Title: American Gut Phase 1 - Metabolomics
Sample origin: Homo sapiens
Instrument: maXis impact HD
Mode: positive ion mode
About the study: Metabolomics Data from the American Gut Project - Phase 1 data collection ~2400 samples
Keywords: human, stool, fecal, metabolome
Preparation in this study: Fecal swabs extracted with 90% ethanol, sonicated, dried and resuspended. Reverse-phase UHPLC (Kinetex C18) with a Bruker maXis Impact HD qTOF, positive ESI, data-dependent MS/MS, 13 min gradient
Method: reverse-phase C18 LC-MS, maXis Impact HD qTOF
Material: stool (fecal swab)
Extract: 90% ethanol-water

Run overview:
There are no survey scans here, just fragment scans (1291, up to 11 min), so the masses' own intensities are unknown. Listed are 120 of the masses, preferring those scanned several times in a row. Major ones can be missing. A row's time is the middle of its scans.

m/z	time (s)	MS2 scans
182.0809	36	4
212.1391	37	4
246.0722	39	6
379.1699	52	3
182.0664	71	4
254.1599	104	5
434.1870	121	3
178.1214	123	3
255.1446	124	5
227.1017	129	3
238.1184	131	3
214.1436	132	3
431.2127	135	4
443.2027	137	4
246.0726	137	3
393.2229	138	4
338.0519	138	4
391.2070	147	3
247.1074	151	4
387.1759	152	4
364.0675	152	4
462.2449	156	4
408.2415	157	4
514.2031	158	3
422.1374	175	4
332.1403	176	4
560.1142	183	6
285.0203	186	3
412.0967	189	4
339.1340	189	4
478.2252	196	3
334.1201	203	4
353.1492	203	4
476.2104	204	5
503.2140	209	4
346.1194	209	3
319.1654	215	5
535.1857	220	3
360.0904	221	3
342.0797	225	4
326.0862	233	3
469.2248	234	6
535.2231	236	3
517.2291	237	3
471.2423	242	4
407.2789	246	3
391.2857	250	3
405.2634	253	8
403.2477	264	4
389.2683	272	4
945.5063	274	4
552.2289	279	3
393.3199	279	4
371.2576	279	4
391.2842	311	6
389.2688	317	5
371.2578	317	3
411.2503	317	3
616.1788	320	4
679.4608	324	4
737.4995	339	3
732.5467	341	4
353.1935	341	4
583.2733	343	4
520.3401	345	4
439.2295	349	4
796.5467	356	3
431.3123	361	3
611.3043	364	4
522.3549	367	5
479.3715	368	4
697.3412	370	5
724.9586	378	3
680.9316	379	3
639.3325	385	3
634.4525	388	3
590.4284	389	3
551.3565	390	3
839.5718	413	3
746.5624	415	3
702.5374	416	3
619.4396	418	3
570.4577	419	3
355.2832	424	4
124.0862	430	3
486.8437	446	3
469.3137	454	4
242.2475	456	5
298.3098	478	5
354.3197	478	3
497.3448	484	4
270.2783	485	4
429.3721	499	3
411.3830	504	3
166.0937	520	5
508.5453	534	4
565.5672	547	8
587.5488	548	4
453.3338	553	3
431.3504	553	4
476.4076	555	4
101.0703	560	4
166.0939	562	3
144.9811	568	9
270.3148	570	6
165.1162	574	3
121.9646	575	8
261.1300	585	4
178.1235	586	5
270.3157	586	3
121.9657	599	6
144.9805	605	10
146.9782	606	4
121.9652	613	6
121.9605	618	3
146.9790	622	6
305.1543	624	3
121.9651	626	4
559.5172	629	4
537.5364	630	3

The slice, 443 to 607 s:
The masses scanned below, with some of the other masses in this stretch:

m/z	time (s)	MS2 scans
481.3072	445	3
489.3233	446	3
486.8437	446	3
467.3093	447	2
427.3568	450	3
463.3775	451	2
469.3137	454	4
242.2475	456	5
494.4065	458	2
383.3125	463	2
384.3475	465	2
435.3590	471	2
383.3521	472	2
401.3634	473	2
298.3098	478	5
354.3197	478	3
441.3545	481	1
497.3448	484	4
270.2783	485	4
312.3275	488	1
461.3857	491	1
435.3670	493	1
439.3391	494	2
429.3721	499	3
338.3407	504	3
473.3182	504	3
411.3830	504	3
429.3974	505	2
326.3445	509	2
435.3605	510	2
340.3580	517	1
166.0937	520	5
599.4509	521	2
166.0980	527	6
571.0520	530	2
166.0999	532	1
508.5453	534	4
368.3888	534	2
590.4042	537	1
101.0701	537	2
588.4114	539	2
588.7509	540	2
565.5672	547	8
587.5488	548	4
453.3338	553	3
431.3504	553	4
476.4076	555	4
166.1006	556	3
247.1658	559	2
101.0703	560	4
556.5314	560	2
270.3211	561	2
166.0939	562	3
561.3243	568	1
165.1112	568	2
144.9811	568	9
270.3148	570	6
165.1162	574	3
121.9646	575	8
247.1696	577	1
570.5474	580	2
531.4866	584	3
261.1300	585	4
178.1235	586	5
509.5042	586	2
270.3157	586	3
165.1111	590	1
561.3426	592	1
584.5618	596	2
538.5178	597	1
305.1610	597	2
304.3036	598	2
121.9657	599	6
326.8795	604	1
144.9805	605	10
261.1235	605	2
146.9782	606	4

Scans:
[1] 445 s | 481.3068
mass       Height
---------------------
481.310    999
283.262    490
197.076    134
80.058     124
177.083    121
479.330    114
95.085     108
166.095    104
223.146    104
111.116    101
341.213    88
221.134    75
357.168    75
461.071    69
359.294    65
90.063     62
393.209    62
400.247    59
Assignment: Ion formula probably C29H46KO3+. This ion alone may not settle the call.

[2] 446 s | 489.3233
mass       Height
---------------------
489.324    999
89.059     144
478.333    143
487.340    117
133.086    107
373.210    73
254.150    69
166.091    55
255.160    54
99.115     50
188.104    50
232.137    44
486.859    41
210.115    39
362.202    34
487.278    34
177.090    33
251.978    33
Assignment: Low-mass fragments fit 133.086 C6H13O3+, 89.059 C4H9O2+. Possible markers: 133.086 (polyethylene glycol unit), 89.059 (polyethylene glycol unit).

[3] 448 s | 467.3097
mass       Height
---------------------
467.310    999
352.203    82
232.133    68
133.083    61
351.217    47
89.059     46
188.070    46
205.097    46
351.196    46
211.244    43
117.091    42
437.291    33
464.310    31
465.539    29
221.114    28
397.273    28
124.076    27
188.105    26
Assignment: Low-mass fragments fit 124.076 C7H10NO+, 117.091 C6H13O2+, 89.059 C4H9O2+. Possible markers: 89.059 (polyethylene glycol unit).

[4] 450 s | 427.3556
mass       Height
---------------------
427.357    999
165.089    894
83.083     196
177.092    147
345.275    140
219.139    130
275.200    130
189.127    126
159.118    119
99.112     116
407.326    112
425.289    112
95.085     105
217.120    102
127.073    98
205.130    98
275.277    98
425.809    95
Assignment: Ion formula C29H47O2+; adduct and structure open. A better scan would help confirm this.

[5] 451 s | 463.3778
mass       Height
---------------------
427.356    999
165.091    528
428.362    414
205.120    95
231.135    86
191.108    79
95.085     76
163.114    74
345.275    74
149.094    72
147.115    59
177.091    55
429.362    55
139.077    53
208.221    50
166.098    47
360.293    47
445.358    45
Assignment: Ion formula probably C29H51O4+. A better scan would help confirm this. (p = 0.88).
Peak assignments:
  95.085 = C7H11+
  165.091 = C10H13O2+
  177.091 = C11H13O2+
  427.356 = C29H47O2+ loss of 2 H2O

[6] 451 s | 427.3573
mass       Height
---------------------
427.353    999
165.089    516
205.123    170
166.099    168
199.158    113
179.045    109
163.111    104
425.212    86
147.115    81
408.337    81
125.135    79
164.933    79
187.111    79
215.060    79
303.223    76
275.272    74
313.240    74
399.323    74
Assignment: No confident match or formula.

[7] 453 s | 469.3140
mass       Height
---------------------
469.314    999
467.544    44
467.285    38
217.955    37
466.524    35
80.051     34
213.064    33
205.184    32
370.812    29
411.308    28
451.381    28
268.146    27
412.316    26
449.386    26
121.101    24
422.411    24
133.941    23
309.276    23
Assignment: Ion formula probably C24H46NaO7+. This ion alone may not settle the call.

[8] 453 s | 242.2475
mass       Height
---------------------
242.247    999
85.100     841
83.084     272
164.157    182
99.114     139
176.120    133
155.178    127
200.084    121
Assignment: Ion formula C15H32NO+; adduct and structure open.

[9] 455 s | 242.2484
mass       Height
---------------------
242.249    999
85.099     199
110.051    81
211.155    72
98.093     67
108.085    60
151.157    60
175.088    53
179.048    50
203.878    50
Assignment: Ion formula C15H32NO+; adduct and structure open. A better scan would help confirm this.

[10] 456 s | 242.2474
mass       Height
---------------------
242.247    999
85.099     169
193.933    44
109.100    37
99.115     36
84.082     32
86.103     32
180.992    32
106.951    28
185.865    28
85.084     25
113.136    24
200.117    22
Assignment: Ion formula C15H32NO+; adduct and structure open. A better scan would help confirm this.

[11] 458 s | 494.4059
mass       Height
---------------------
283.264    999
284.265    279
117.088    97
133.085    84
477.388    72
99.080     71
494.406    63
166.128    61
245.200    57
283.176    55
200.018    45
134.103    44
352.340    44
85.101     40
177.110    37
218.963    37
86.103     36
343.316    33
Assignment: Ion formula C26H56NO7+; adduct and structure open. Much of the strong signal is not assigned to this ion.

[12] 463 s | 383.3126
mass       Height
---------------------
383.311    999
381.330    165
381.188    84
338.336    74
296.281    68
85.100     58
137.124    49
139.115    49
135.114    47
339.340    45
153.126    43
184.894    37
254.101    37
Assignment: Ion formula probably C21H44NaO4+. This ion alone may not settle the call.

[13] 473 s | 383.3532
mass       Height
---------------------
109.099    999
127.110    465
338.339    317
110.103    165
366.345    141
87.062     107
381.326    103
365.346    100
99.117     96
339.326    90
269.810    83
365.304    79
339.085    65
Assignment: Ion formula C24H47O3+; adduct and structure open. A better scan would help confirm this. Much of the strong signal is not assigned to this ion.

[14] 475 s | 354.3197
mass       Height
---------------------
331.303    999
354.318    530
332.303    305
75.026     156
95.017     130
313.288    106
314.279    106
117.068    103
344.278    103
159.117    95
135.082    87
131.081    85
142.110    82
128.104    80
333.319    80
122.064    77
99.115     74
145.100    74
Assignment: Low-mass fragments fit 131.081 C5H11N2O2+.

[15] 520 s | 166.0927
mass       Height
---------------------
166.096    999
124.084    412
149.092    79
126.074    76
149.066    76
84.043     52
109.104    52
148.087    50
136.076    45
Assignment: Precursor loses NH3 to 149.066. Low-mass fragments fit 149.092 C5H13N2O3+.

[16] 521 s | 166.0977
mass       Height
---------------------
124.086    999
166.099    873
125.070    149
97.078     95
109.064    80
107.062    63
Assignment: Precursor loses C2H2O to 124.086. Low-mass fragments fit 124.086 C6H10N3+. Ranked ion formulas (unconfirmed): C8H12N3O+, score 0.47.

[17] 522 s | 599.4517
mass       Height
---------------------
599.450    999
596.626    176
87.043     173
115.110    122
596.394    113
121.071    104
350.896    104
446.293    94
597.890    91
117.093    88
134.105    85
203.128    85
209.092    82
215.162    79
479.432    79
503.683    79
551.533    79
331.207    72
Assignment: Ion formula probably C32H64NaO8+. This ion alone may not settle the call.

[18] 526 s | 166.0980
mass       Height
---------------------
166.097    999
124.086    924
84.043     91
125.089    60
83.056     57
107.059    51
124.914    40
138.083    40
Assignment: C8H12N3O+; most likely C8H11N3O as [M+H]+. No structure assigned. A better scan would help confirm this. (p = 0.82).
Peak assignments:
  124.086 = C6H10N3+ loss of C2H2O
  166.097 = precursor

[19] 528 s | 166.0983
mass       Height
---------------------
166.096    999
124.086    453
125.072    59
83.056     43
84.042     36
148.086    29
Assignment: C8H12N3O+; most likely C8H11N3O as [M+H]+. No structure assigned. (p = 0.82).
Possible structures for C8H11N3O [M+H]+ (probability):
  N-(2,4-diaminophenyl)acetamide, CC(=O)Nc1ccc(N)cc1N 6%
  CC(=O)Nc1ccc(C)c(N)n1 (in silico) 5%
  CC(=O)Nc1nc(N)ccc1C (in silico) 4%
  CC(=O)Nc1cc(C)cc(N)n1 (in silico) 4%
  not listed 81%
Peak assignments:
  124.086 = C6H10N3+ loss of C2H2O
  148.086 = C8H10N3+ loss of H2O
  166.096 = precursor

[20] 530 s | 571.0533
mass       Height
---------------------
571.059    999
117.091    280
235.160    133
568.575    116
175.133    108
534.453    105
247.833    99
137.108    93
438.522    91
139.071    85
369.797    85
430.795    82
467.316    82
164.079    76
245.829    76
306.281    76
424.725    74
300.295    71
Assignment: Low-mass fragments fit 137.108 C8H13N2+, 117.091 C6H13O2+.

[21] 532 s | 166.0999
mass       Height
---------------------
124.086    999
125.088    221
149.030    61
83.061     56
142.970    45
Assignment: Not annotated.

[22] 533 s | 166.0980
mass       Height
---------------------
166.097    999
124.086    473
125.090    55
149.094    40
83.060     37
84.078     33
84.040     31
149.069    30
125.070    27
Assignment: Ion formula probably C8H12N3O+. A better scan would help confirm this.

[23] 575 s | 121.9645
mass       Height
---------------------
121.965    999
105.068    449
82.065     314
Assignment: Likely inorganic or metal-containing ion. A better scan would help confirm this. (p = 0.62)

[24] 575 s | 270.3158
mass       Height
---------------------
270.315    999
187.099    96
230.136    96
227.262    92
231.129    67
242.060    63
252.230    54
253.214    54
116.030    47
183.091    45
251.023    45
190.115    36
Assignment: Ion formula probably C18H40N+.

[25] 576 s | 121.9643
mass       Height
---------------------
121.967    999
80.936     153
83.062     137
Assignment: Likely inorganic or metal-containing ion. A better scan would help confirm this. (p = 0.71)

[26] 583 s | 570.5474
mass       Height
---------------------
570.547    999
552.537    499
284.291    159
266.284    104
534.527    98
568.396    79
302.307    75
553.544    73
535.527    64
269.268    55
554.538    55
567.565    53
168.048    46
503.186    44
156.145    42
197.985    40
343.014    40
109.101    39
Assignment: Ion formula probably C35H72NO4+. (p = 0.59).
Peak assignments:
  109.101 = C8H13+
  266.284 = C18H36N+
  552.537 = C35H70NO3+ loss of H2O
  570.547 = precursor

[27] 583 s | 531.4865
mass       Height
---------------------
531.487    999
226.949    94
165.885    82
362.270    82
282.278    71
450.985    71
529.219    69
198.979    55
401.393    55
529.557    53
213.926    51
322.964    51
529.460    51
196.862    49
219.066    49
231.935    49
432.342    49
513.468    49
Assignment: Ion formula probably C32H64N2NaO2+. This ion alone may not settle the call.

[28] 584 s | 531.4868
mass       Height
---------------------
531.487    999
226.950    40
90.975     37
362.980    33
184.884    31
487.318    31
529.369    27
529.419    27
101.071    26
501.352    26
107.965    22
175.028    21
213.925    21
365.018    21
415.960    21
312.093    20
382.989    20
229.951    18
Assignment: Ion formula C32H64N2NaO2+; adduct and structure open. This ion alone may not settle the call.

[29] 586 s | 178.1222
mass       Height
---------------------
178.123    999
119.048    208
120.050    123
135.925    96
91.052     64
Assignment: Ion formula C11H16NO+; adduct and structure open.

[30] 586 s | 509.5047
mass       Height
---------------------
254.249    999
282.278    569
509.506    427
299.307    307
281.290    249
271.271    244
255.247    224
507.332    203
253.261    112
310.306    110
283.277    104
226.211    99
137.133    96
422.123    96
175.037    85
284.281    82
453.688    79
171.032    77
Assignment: Ion formula probably C32H65N2O2+. A better scan would help confirm this.

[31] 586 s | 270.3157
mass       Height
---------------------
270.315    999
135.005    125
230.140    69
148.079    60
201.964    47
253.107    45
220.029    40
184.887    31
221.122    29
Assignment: Ion formula probably C18H40N+.

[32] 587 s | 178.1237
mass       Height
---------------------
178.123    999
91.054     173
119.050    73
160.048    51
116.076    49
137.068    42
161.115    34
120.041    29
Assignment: Ion formula C11H16NO+; adduct and structure open. A better scan would help confirm this.

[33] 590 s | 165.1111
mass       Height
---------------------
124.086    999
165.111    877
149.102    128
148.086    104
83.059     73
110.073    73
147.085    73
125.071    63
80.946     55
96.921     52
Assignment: Low-mass fragments fit 148.086 C8H10N3+.

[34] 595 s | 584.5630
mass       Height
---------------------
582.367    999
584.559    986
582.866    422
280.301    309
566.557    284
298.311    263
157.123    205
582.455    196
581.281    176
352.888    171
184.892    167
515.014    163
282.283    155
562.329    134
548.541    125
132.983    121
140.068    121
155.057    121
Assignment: Ion formula probably C36H74NO4+. Much of the strong signal is not assigned to this ion.

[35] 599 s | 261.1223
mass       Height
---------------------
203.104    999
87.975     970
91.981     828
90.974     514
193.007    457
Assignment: Ion formula probably C14H17N2O3+. A better scan would help confirm this.

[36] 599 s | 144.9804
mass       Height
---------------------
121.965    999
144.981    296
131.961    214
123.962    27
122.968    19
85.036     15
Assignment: Likely inorganic or metal-containing ion. (p = 0.80)

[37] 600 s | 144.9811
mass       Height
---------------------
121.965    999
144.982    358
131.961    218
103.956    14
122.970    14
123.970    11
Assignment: Likely inorganic or metal-containing ion. (p = 0.80)

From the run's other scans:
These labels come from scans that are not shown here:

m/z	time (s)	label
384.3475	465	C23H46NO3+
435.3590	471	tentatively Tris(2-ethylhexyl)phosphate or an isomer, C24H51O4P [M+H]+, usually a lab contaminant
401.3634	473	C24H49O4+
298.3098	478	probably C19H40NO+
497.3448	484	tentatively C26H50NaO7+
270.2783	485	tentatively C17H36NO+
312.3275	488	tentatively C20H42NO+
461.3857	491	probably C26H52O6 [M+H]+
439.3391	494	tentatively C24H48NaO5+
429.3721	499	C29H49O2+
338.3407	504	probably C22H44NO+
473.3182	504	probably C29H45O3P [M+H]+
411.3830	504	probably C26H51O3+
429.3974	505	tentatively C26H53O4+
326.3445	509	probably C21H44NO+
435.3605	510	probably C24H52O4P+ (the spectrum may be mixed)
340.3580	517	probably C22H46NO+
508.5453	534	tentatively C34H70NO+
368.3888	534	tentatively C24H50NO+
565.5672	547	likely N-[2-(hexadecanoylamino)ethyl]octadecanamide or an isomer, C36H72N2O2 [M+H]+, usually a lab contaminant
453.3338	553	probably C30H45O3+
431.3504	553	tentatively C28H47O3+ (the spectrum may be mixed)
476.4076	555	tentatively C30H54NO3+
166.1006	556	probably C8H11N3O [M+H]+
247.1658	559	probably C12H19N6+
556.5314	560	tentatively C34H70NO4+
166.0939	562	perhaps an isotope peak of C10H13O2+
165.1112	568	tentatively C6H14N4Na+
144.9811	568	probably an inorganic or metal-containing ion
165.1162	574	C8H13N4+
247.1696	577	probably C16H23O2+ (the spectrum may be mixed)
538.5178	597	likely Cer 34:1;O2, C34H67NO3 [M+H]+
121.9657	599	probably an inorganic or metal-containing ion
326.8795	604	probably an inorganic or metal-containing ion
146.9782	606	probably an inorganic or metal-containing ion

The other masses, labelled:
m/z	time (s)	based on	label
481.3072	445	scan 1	tentatively C29H46KO3+
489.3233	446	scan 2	unknown
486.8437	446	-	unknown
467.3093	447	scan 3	unknown
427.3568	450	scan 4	probably C29H47O2+
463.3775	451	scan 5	tentatively C29H51O4+
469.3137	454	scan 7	tentatively C24H46NaO7+
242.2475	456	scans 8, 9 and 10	probably C15H32NO+
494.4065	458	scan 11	probably C26H56NO7+ (the spectrum may be mixed)
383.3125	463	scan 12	tentatively C21H44NaO4+
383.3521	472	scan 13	probably C24H47O3+ (the spectrum may be mixed)
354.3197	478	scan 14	unknown
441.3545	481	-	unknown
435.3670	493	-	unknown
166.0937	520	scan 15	unknown
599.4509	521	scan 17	tentatively C32H64NaO8+
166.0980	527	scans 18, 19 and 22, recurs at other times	probably C8H11N3O [M+H]+ (perhaps background, or a peak's tail)
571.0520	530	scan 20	unknown
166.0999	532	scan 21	unknown
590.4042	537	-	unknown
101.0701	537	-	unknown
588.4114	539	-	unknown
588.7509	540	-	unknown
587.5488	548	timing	probably [M+Na]+ of the molecule that gives 565.5672 (likely N-[2-(hexadecanoylamino)ethyl]octadecanamide or an isomer), usually a lab contaminant
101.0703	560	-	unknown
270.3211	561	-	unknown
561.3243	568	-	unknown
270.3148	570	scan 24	tentatively C18H40N+
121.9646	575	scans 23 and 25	probably an inorganic or metal-containing ion
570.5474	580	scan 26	tentatively C35H72NO4+
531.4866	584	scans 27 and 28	tentatively C32H64N2NaO2+
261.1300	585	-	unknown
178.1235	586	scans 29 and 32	probably C11H16NO+
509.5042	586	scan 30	tentatively C32H65N2O2+
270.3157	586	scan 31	tentatively C18H40N+
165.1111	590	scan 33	unknown
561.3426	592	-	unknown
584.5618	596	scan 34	tentatively C36H74NO4+ (the spectrum may be mixed)
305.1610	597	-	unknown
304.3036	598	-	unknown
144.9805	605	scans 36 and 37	probably an inorganic or metal-containing ion
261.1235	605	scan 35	tentatively C14H17N2O3+

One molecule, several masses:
- At 547 s, 2 masses probably come from one molecule, likely N-[2-(hexadecanoylamino)ethyl]octadecanamide or an isomer (C36H72N2O2), usually a lab contaminant: 565.5672 [M+H]+ and 587.5488 [M+Na]+.